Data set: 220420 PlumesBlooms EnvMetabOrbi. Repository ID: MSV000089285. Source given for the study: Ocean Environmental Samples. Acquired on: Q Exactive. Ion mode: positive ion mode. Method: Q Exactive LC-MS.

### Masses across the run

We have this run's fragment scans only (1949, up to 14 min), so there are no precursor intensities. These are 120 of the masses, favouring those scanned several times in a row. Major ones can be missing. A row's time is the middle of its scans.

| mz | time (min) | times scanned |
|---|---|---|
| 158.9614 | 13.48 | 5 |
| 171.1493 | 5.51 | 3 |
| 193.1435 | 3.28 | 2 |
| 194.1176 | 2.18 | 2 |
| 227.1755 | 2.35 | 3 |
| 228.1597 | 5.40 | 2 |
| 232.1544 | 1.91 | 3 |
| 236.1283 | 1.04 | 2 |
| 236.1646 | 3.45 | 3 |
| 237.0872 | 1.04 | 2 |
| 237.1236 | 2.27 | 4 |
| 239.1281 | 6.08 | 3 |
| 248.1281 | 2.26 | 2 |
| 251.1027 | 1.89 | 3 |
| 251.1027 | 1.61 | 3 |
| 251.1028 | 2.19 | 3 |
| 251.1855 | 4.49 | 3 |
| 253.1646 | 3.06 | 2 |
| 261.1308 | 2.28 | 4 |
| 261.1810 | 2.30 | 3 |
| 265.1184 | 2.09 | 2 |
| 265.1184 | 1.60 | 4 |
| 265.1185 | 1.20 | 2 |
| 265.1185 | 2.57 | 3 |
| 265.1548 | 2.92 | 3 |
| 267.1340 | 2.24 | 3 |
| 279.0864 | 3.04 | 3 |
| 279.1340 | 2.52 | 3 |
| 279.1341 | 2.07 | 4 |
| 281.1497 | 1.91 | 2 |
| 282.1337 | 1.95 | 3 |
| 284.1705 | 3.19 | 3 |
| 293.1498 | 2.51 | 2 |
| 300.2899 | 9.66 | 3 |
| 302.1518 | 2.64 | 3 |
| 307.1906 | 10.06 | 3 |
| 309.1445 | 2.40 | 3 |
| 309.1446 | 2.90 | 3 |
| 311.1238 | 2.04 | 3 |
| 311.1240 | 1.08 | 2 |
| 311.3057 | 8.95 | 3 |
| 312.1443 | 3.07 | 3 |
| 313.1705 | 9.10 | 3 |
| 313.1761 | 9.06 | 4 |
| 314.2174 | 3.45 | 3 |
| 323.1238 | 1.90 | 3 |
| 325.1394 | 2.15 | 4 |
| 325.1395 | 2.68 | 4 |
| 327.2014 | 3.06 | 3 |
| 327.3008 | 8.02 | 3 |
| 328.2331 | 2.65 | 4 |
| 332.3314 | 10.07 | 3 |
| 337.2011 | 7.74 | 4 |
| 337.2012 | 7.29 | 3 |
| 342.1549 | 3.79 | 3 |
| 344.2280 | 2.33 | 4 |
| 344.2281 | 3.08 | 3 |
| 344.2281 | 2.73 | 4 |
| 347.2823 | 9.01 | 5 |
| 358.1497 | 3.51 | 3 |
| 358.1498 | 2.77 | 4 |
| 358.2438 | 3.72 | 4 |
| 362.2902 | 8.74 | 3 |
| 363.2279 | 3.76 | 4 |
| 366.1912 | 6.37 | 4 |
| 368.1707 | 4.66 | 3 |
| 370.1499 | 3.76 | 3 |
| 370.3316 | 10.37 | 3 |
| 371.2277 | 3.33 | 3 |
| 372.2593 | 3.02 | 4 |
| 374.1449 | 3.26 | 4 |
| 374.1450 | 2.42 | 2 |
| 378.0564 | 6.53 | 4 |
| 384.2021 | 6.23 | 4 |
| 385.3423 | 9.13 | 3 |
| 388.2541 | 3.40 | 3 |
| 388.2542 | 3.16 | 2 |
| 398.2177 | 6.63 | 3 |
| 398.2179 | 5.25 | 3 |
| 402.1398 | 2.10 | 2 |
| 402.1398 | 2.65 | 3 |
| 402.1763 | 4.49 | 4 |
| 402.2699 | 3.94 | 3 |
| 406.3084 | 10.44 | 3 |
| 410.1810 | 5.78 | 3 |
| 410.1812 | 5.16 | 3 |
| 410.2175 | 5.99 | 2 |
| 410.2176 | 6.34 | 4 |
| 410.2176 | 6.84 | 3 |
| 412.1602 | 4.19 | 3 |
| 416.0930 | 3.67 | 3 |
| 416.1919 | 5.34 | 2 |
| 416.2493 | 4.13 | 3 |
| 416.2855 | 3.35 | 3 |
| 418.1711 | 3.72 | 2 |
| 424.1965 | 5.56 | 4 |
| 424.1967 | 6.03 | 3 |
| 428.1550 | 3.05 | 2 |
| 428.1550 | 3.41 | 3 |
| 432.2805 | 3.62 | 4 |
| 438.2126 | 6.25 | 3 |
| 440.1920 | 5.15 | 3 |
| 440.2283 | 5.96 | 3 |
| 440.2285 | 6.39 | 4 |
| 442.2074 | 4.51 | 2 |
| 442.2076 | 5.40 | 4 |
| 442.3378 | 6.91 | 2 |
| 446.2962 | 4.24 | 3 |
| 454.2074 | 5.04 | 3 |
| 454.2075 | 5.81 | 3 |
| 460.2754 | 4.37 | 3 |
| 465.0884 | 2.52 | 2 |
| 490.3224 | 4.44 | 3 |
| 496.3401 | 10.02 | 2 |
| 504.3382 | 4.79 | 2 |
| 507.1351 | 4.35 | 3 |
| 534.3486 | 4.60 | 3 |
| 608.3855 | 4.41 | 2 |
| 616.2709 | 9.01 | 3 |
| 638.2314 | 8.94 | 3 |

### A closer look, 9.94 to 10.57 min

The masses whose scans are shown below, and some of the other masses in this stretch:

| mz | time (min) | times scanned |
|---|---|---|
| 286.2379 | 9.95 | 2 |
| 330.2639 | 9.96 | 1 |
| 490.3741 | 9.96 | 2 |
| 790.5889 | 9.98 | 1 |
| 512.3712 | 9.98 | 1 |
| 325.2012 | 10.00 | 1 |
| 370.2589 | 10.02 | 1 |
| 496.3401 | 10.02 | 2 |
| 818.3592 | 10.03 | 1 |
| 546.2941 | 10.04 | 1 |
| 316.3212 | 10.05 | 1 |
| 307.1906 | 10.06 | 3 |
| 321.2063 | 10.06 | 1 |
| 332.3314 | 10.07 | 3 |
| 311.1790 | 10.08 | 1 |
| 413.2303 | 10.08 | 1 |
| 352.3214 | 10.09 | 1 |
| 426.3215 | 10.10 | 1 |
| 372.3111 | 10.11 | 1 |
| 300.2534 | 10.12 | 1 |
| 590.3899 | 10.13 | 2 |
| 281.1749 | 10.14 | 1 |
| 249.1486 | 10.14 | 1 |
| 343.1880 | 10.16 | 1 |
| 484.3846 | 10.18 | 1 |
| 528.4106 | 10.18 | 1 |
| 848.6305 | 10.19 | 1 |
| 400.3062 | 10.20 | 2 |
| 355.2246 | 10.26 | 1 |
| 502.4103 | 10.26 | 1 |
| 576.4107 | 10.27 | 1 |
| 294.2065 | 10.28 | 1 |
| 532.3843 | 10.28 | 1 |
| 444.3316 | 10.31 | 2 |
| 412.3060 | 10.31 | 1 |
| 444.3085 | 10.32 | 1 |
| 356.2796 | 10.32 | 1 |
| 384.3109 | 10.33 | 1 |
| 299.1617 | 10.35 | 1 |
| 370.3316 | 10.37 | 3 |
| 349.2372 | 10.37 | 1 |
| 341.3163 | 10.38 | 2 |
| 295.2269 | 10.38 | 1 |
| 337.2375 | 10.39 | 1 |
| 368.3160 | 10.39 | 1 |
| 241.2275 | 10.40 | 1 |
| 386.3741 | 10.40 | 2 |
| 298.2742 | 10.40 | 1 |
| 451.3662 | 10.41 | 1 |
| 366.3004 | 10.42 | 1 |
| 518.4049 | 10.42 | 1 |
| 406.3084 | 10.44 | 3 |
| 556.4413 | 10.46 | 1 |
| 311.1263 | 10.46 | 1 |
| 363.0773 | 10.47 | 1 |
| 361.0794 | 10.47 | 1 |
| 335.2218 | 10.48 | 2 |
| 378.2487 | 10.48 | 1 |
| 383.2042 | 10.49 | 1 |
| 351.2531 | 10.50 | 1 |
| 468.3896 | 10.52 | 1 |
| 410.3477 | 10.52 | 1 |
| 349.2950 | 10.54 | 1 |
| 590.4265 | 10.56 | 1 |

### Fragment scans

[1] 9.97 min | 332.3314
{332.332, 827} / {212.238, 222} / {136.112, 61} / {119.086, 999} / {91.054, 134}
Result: The ion is C23H42N+. Confidence 1.00. Likely class: Benzene and substituted derivatives.
Assigned peaks: 91.054 C7H7+; 119.086 C9H11+; 136.112 C9H14N+ (C14H28 lost); 212.238 C14H30N+ (C9H12 lost); 332.332 C23H42N+ (precursor)

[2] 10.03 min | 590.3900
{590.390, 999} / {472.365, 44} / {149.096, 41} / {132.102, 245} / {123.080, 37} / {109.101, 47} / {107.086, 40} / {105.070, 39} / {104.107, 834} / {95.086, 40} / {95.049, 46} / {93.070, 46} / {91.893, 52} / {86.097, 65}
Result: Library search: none. Formula candidates: C30H56NO10+ 0.78. Assuming C30H56NO10+: peaks explained: 472.365 C26H50NO6+, 149.096 C10H13O+, 123.080 C8H11O+, 109.101 C8H13+, 107.086 C8H11+, 105.070 C8H9+, 95.086 C7H11+, 95.049 C6H7O+, 93.070 C7H9+.

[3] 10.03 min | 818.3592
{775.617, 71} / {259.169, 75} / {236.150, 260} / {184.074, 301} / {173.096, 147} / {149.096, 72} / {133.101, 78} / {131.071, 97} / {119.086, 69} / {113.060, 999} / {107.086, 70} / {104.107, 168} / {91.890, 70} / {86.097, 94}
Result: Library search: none. Formula: undetermined. Small ions: 149.096 C10H13O+, 133.101 C10H13+, 131.071 C6H11O3+, 119.086 C9H11+, 113.060 C6H9O2+, 107.086 C8H11+, 104.107 C5H14NO+, 86.097 C5H12N+. Often a marker: 104.107 (choline); isomers are possible.

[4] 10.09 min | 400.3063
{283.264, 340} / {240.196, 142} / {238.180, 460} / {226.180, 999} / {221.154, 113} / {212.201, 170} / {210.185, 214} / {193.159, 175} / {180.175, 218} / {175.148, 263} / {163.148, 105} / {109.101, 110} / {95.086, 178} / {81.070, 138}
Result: Tentative composition C22H42NO5+. This scan alone may not settle the call. Confidence 0.79.
Assigned peaks: 81.070 C6H9+; 95.086 C7H11+; 109.101 C8H13+; 163.148 C12H19+; 175.148 C13H19+; 180.175 C12H22N+; 193.159 C13H21O+; 210.185 C13H24NO+ (C9H18O4 lost); 212.201 C13H26NO+ (C9H16O4 lost); 226.180 C13H24NO2+ (C9H18O3 lost); 238.180 C14H24NO2+ (C8H18O3 lost); 240.196 C14H26NO2+ (C8H16O3 lost); 283.264 C18H35O2+ (C4H7NO3 lost)

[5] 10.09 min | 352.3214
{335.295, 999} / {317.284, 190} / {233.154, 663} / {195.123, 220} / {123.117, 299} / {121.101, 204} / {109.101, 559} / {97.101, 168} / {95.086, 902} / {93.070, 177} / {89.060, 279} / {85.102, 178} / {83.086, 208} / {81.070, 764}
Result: A weak lead: FA 22:3, C22H38O2, [M+NH4]+. Confidence 0.53.
Assigned peaks: 81.070 C6H9+; 83.086 C6H11+; 85.102 C6H13+; 93.070 C7H9+; 95.086 C7H11+; 97.101 C7H13+; 109.101 C8H13+; 121.101 C9H13+; 123.117 C9H15+; 317.284 C22H37O+ (H2O + NH3 lost); 335.295 C22H39O2+ (NH3 lost)

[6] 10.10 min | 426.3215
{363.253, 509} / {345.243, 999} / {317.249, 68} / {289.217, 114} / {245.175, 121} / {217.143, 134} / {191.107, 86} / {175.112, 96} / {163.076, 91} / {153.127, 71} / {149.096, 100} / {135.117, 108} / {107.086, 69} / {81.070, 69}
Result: Ion C24H44NO5+, likely [M+NH4]+ of C24H40O5; structure open. Confidence 0.88.
Assigned peaks: 81.070 C6H9+; 107.086 C8H11+; 135.117 C10H15+; 149.096 C10H13O+; 153.127 C10H17O+; 163.076 C10H11O2+; 175.112 C12H15O+; 191.107 C12H15O2+; 217.143 C11H21O4+; 245.175 C13H25O4+ (C11H19NO lost); 317.249 C21H33O2+; 345.243 C22H33O3+; 363.253 C22H35O4+

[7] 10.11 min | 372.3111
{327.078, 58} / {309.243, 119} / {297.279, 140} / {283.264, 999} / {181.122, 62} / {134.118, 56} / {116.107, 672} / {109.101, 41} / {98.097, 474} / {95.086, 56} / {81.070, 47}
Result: The ion is C21H42NO4+. Confidence 0.95.
Assigned peaks: 81.070 C6H9+; 95.086 C7H11+; 109.101 C8H13+; 181.122 C11H17O2+; 283.264 C18H35O2+ (C3H7NO2 lost); 297.279 C19H37O2+ (C2H5NO2 lost); 309.243 C19H33O3+

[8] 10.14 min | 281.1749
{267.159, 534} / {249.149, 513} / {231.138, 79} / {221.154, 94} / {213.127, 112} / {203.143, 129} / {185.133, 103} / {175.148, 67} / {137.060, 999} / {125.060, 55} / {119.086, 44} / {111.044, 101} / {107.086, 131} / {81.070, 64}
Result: The ion is C16H25O4+. Confidence 1.00.
Assigned peaks: 81.070 C6H9+; 107.086 C8H11+ (C8H14O4 lost); 111.044 C6H7O2+ (C10H18O2 lost); 119.086 C9H11+ (C7H14O4 lost); 125.060 C7H9O2+ (C9H16O2 lost); 137.060 C8H9O2+ (C8H16O2 lost); 175.148 C13H19+ (C3H6O4 lost); 185.133 C14H17+; 203.143 C14H19O+ (C2H6O3 lost); 213.127 C15H17O+; 221.154 C14H21O2+ (C2H4O2 lost); 231.138 C15H19O2+; 249.149 C15H21O3+ (CH4O lost); 267.159 C15H23O4+ (CH2 lost)

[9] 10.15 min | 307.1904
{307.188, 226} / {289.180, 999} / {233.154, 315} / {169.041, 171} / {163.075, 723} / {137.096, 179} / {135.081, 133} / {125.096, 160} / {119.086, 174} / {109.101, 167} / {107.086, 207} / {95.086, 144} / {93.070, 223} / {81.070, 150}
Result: A weak lead: FA 18:5;O2, C18H26O4, [M+H]+. Confidence 0.56.
Assigned peaks: 81.070 C6H9+; 93.070 C7H9+; 95.086 C7H11+; 107.086 C8H11+; 109.101 C8H13+ (C10H14O4 lost); 119.086 C9H11+ (C9H16O4 lost); 125.096 C8H13O+ (C10H14O3 lost); 135.081 C9H11O+ (C9H16O3 lost); 137.096 C9H13O+ (C9H14O3 lost); 163.075 C10H11O2+ (C8H16O2 lost); 233.154 C15H21O2+ (C3H6O2 lost); 289.180 C18H25O3+ (H2O lost); 307.188 C18H27O4+ (precursor)

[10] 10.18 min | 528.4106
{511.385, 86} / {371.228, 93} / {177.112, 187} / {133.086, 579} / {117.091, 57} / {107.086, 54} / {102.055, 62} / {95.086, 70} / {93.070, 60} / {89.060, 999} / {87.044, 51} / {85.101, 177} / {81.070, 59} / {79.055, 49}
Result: Ion C26H58NO9+, likely [M+NH4]+ of C26H54O9; structure open. Confidence 0.96. Likely class: Organooxygen compounds.
Structure candidates for C26H54O9 [M+NH4]+, most likely first: 46% CCCCCCCCCCOCCOCCOCCOCCOCCOCCOCCOCCO; 5% CC(C)CCCCCCCOCCOCCOCCOCCOCCOCCOCCOCCO; 49% something else
Assigned peaks: 79.055 C6H7+; 81.070 C6H9+; 85.101 C6H13+; 87.044 C4H7O2+; 89.060 C4H9O2+; 93.070 C7H9+; 95.086 C7H11+; 107.086 C8H11+; 117.091 C6H13O2+; 133.086 C6H13O3+; 177.112 C8H17O4+; 371.228 C16H35O9+ (C10H23N lost); 511.385 C26H55O9+ (NH3 lost)

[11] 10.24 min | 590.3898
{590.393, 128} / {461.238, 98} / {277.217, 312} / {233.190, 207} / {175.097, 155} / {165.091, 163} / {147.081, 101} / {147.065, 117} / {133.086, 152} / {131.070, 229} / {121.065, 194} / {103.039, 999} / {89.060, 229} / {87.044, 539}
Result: Ion C30H56NO10+, likely [M+NH4]+ of C30H52O10; structure open. Confidence 0.99. Likely class: Benzene and substituted derivatives.
Structure candidates for C30H52O10 [M+NH4]+, most likely first: 18% CC(C)(C)CC(C)(C)c1ccc(OCCOCCOCCOCCOCCOCCOCCOCC(=O)O)cc1 (in silico); 7% CCCCCCCCc1ccc(OCCOCCOCCOCCOCCOCCOCCOCC(=O)O)cc1; 75% something else
Assigned peaks: 87.044 C4H7O2+; 89.060 C4H9O2+; 103.039 C4H7O3+; 121.065 C8H9O+; 131.070 C6H11O3+; 133.086 C6H13O3+; 147.065 C6H11O4+; 147.081 C10H11O+; 165.091 C10H13O2+; 175.097 C8H15O4+; 233.190 C16H25O+; 277.217 C18H29O2+; 461.238 C22H37O10+ (C8H19N lost); 590.393 C30H56NO10+ (precursor)

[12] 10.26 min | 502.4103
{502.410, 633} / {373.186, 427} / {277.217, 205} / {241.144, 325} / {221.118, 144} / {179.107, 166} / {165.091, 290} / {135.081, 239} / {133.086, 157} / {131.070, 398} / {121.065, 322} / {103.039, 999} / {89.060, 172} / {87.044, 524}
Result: Tentative composition C28H56NO6+. The call may need more than this one scan. Confidence 0.60.
Assigned peaks: 87.044 C4H7O2+; 103.039 C4H7O3+; 121.065 C8H9O+; 131.070 C6H11O3+; 135.081 C9H11O+; 165.091 C10H13O2+; 179.107 C11H15O2+; 221.118 C13H17O3+; 241.144 C13H21O4+; 502.410 C28H56NO6+ (precursor)

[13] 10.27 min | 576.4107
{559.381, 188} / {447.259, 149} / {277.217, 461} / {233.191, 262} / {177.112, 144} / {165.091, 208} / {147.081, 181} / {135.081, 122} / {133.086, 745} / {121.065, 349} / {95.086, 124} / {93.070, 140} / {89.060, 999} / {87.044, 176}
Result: Tentatively CCCCCCCCc1ccc(OCCOCCOCCOCCOCCOCCOCCOCCO)cc1 or a related isomer (C30H54O9, [M+NH4]+). Confidence 0.51. Likely class: Benzene and substituted derivatives.
Assigned peaks: 87.044 C4H7O2+; 89.060 C4H9O2+; 93.070 C7H9+; 95.086 C7H11+; 121.065 C8H9O+; 133.086 C6H13O3+; 135.081 C9H11O+; 147.081 C10H11O+; 165.091 C10H13O2+; 177.112 C8H17O4+; 233.191 C16H25O+; 277.217 C18H29O2+; 447.259 C22H39O9+ (C8H19N lost)

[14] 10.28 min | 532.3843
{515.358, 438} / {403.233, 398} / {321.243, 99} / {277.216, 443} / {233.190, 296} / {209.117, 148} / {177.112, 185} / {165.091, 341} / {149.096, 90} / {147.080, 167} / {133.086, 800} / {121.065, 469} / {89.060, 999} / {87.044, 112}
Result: The ion is C28H54NO8+. Confidence 1.00. Likely class: Benzene and substituted derivatives.
Assigned peaks: 87.044 C4H7O2+; 121.065 C8H9O+; 147.080 C10H11O+; 149.096 C10H13O+; 165.091 C10H13O2+; 209.117 C12H17O3+; 233.190 C16H25O+; 277.216 C18H29O2+; 403.233 C20H35O8+ (C8H19N lost); 515.358 C28H51O8+ (NH3 lost)

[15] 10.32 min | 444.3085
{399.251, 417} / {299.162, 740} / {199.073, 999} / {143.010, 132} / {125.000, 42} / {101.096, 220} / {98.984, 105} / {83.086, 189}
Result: Ion C20H47NO7P+, likely [M+NH4]+ of C20H43O7P; structure open. Confidence 0.85.
Structure candidates for C20H43O7P [M+NH4]+, most likely first: 10% CCCCCCOCCOP(=O)(OCCOCCCC)OCCOCCCC (in silico); 90% something else
Assigned peaks: 83.086 C6H11+; 98.984 H4O4P+; 101.096 C6H13O+; 125.000 C2H6O4P+; 143.010 C2H8O5P+; 199.073 C6H16O5P+; 299.162 C12H28O6P+ (C8H19NO lost); 399.251 C18H40O7P+ (C2H7N lost)

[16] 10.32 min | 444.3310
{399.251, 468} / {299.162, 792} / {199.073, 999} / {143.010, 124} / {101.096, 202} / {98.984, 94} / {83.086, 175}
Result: Ion C24H46NO6+, likely [M+NH4]+ of C24H42O6; structure open. Some main peaks are unassigned, so the spectrum may be mixed.

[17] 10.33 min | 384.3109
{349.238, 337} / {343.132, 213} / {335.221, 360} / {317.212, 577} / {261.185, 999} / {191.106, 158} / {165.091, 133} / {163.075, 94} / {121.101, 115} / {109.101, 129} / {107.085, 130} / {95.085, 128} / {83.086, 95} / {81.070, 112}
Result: The ion is C22H42NO4+. This scan alone may not settle the call. Some main peaks are unassigned, so the spectrum may be mixed.

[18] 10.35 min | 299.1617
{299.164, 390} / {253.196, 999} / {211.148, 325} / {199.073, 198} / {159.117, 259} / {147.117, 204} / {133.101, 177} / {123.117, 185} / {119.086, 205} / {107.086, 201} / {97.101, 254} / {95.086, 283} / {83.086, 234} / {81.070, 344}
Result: The ion is C17H24NaO3+. This ion alone may not settle the call. Confidence 0.92.
Assigned peaks: 81.070 C6H9+; 83.086 C6H11+; 95.086 C7H11+; 97.101 C7H13+; 107.086 C8H11+ (C9H13NaO3 lost); 119.086 C9H11+ (C8H13NaO3 lost); 123.117 C9H15+ (C8H9NaO3 lost); 133.101 C10H13+ (C7H11NaO3 lost); 147.117 C11H15+ (C6H9NaO3 lost); 159.117 C12H15+ (C5H9NaO3 lost); 199.073 C11H12NaO2+ (C6H12O lost); 211.148 C16H19+; 299.164 C17H24NaO3+ (precursor)

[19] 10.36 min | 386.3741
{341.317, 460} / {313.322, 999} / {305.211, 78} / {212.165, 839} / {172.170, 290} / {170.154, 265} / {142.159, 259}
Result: Tentative composition C22H48N3O2+. Confidence 0.85.
Assigned peaks: 142.159 C9H20N+; 170.154 C10H20NO+; 172.170 C10H22NO+; 212.165 C12H22NO2+; 313.322 C19H41N2O+ (C3H7NO lost); 341.317 C20H41N2O2+ (C2H7N lost)

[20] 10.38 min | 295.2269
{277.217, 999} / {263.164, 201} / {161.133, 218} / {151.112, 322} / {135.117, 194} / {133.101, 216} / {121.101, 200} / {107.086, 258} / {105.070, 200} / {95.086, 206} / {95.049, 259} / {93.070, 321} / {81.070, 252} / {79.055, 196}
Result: A weak lead: FA 18:3;O, C18H30O3, [M+H]+. Confidence 0.54.
Assigned peaks: 79.055 C6H7+; 81.070 C6H9+; 93.070 C7H9+; 95.049 C6H7O+; 95.086 C7H11+; 105.070 C8H9+ (C10H22O3 lost); 107.086 C8H11+ (C10H20O3 lost); 121.101 C9H13+ (C9H18O3 lost); 133.101 C10H13+ (C8H18O3 lost); 135.117 C10H15+ (C8H16O3 lost); 151.112 C10H15O+ (C8H16O2 lost); 161.133 C12H17+ (C6H14O3 lost); 277.217 C18H29O2+ (H2O lost)

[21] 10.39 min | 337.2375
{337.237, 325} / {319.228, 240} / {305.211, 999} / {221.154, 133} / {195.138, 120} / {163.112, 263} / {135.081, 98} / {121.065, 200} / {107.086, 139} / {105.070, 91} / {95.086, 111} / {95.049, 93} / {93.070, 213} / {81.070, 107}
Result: The ion is C20H33O4+. Confidence 1.00.
Assigned peaks: 81.070 C6H9+; 93.070 C7H9+; 95.049 C6H7O+; 95.086 C7H11+; 105.070 C8H9+; 107.086 C8H11+; 121.065 C8H9O+; 135.081 C9H11O+; 163.112 C11H15O+ (C9H18O3 lost); 195.138 C12H19O2+ (C8H14O2 lost); 221.154 C14H21O2+ (C6H12O2 lost); 305.211 C19H29O3+ (CH4O lost); 319.228 C20H31O3+ (H2O lost); 337.237 C20H33O4+ (precursor)

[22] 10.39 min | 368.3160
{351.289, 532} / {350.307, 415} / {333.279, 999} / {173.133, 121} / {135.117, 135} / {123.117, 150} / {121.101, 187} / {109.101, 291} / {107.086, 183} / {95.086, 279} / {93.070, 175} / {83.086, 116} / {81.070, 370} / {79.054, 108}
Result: Ion C22H42NO3+, likely [M+NH4]+ of C22H38O3; structure open. Confidence 0.96.
Structure candidates for C22H38O3 [M+NH4]+, most likely first: 11% 3,4-Dimethyl-5-pentyl-2-furanundecanoic acid, CCCCCc1oc(CCCCCCCCCCC(=O)O)c(C)c1C; 3% 11-(5-hexyl-4-methylfuran-2-yl)undecanoic acid, CCCCCCc1oc(CCCCCCCCCCC(=O)O)cc1C; 86% something else
Assigned peaks: 79.054 C6H7+; 81.070 C6H9+; 83.086 C6H11+; 93.070 C7H9+; 95.086 C7H11+; 107.086 C8H11+; 109.101 C8H13+; 121.101 C9H13+; 123.117 C9H15+; 135.117 C10H15+; 173.133 C13H17+; 333.279 C22H37O2+ (H2O + NH3 lost); 351.289 C22H39O3+ (NH3 lost)

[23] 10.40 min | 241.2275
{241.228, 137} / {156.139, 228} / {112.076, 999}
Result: The ion is C14H29N2O+. Confidence 0.99.
Structure candidates for C14H28N2O [M+H]+, most likely first: 30% N,N-dibutylpiperidine-1-carboxamide, CCCCN(CCCC)C(=O)N1CCCCC1; 70% something else
Assigned peaks: 112.076 C6H10NO+ (C8H19N lost); 156.139 C9H18NO+ (C5H11N lost); 241.228 C14H29N2O+ (precursor)

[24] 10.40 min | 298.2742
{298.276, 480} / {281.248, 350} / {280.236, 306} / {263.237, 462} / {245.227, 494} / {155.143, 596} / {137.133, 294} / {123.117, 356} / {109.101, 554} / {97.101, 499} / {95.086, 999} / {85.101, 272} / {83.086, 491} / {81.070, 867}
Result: The ion is C18H36NO2+. Confidence 1.00. Likely class: Fatty Acyls.
Assigned peaks: 81.070 C6H9+; 83.086 C6H11+; 85.101 C6H13+; 95.086 C7H11+; 97.101 C7H13+; 109.101 C8H13+ (C10H23NO2 lost); 123.117 C9H15+ (C9H21NO2 lost); 137.133 C10H17+ (C8H19NO2 lost); 155.143 C10H19O+ (C8H17NO lost); 245.227 C18H29+ (2 H2O + NH3 lost); 263.237 C18H31O+ (H2O + NH3 lost); 281.248 C18H33O2+ (NH3 lost); 298.276 C18H36NO2+ (precursor)

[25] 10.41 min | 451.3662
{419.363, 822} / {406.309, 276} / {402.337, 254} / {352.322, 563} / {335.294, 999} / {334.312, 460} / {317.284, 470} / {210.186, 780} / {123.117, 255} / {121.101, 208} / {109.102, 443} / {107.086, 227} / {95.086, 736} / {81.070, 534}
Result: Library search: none. Formula: undetermined. Mass differences fit C2H7N to 406.309. Small ions: 123.117 C9H15+, 121.101 C9H13+, 109.102 C8H13+, 107.086 C8H11+, 95.086 C7H11+, 81.070 C6H9+.

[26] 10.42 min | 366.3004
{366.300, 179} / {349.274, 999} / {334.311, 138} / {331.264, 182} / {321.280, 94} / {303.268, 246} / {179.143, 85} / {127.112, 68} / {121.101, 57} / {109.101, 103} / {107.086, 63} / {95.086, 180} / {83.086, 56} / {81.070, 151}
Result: The ion is C22H40NO3+. Confidence 1.00.
Assigned peaks: 81.070 C6H9+; 83.086 C6H11+; 95.086 C7H11+; 107.086 C8H11+; 109.101 C8H13+; 121.101 C9H13+; 127.112 C8H15O+; 179.143 C12H19O+ (C10H21NO2 lost); 303.268 C21H35O+ (CH5NO2 lost); 321.280 C21H37O2+ (CH3NO lost); 331.264 C22H35O2+ (H2O + NH3 lost); 349.274 C22H37O3+ (NH3 lost); 366.300 C22H40NO3+ (precursor)

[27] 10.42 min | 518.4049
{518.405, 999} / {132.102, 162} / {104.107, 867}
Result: Tentatively LDGCC 18:0, CCCCCCCCCCCCCCCCCC(=O)OCC(O)COC(OCC[N+](C)(C)C)C(=O)[O-] or a related isomer (C28H55NO7, [M+H]+). Confidence 0.58.
Assigned peaks: 104.107 C5H14NO+; 132.102 C6H14NO2+; 518.405 C28H56NO7+ (precursor)

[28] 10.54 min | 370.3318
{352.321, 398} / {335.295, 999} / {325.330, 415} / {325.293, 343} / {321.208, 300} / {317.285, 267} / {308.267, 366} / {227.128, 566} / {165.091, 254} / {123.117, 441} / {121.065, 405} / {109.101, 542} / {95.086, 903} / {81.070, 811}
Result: The ion is C22H44NO3+. Confidence 0.99.
Assigned peaks: 81.070 C6H9+; 95.086 C7H11+; 109.101 C8H13+; 121.065 C8H9O+; 123.117 C9H15+; 165.091 C10H13O2+; 317.285 C22H37O+ (2 H2O + NH3 lost); 335.295 C22H39O2+ (H2O + NH3 lost); 352.321 C22H42NO2+ (H2O lost)

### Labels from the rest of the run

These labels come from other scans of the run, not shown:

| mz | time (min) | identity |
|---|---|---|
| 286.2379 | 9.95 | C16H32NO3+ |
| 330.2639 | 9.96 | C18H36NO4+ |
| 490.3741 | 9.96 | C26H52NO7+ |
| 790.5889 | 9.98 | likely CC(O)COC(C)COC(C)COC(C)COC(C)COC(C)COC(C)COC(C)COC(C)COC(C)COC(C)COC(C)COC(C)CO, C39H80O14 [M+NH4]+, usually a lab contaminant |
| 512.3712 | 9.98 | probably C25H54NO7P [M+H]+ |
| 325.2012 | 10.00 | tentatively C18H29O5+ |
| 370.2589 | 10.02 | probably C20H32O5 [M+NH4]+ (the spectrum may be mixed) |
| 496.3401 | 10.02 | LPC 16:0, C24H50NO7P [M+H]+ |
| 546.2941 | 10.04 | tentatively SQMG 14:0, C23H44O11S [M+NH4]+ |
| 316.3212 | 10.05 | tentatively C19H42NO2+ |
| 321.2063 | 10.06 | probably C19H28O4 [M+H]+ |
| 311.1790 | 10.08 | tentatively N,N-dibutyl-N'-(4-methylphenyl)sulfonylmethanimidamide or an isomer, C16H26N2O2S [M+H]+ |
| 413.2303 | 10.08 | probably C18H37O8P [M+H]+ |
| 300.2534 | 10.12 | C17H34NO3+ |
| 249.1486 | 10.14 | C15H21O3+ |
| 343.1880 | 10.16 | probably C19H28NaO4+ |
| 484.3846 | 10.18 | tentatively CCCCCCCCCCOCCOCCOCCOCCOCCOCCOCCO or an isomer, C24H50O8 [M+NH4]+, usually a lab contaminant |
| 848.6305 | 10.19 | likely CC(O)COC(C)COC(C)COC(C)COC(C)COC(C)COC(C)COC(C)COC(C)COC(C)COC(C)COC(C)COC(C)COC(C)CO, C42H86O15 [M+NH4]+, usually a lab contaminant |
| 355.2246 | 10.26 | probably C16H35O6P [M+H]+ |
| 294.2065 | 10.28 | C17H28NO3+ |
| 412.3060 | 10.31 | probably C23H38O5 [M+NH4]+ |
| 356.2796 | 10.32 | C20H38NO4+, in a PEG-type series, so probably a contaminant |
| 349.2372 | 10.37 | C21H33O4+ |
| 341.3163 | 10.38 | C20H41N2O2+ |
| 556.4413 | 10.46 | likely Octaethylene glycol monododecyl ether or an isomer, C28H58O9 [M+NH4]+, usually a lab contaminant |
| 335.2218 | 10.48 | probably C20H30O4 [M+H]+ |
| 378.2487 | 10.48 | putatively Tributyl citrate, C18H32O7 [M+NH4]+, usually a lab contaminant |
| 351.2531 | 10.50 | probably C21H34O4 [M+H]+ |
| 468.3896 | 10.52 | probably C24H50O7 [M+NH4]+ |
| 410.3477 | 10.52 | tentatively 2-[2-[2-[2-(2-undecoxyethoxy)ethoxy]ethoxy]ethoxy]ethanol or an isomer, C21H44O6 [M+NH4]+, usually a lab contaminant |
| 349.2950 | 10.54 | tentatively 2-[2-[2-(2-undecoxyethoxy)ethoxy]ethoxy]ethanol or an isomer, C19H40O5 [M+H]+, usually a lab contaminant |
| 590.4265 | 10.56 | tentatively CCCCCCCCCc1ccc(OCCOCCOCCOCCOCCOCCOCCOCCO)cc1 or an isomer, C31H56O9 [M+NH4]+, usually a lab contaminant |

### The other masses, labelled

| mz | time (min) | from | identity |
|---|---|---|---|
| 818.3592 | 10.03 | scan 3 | not assigned |
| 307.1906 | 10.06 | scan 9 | tentatively FA 18:5;O2, C18H26O4 [M+H]+ |
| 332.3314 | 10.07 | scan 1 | C23H42N+ |
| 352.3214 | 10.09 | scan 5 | tentatively FA 22:3, C22H38O2 [M+NH4]+ |
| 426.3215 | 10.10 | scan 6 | probably C24H40O5 [M+NH4]+ |
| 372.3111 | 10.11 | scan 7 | C21H42NO4+ |
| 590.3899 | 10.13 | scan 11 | probably C30H52O10 [M+NH4]+ |
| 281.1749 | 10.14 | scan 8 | C16H25O4+ |
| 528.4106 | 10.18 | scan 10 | probably C26H54O9 [M+NH4]+ |
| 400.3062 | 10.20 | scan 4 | tentatively C22H42NO5+, in a PEG-type series, so probably a contaminant |
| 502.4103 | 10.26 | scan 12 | tentatively C28H56NO6+ |
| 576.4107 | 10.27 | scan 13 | tentatively CCCCCCCCc1ccc(OCCOCCOCCOCCOCCOCCOCCOCCO)cc1 or an isomer, C30H54O9 [M+NH4]+, usually a lab contaminant |
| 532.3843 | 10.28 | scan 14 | C28H54NO8+, in a PEG-type series, so probably a contaminant |
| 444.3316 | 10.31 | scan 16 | probably C24H42O6 [M+NH4]+ (the spectrum may be mixed), in a PEG-type series, so probably a contaminant |
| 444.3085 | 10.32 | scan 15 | probably C20H43O7P [M+NH4]+ |
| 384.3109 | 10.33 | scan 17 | probably C22H42NO4+ (the spectrum may be mixed) |
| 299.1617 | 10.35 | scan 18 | probably C17H24NaO3+ |
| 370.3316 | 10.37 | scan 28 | C22H44NO3+ |
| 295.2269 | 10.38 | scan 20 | tentatively FA 18:3;O, C18H30O3 [M+H]+ |
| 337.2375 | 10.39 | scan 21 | C20H33O4+ |
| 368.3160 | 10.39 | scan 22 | probably C22H38O3 [M+NH4]+ |
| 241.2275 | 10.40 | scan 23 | C14H29N2O+ |
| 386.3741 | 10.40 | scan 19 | tentatively C22H48N3O2+ |
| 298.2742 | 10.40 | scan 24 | C18H36NO2+ |
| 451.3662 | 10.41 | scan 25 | not assigned |
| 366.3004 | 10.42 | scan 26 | C22H40NO3+ |
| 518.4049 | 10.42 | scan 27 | tentatively LDGCC 18:0 or an isomer, C28H55NO7 [M+H]+ |
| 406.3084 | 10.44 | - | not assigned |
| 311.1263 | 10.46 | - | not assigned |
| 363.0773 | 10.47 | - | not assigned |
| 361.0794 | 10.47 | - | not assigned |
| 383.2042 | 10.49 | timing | probably [M+Na]+ of the molecule that gives 378.2487 (putatively Tributyl citrate), usually a lab contaminant |

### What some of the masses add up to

- At 10.48 min, 2 masses probably come from one molecule, putatively Tributyl citrate (C18H32O7), usually a lab contaminant: 378.2487 [M+NH4]+ and 383.2042 [M+Na]+.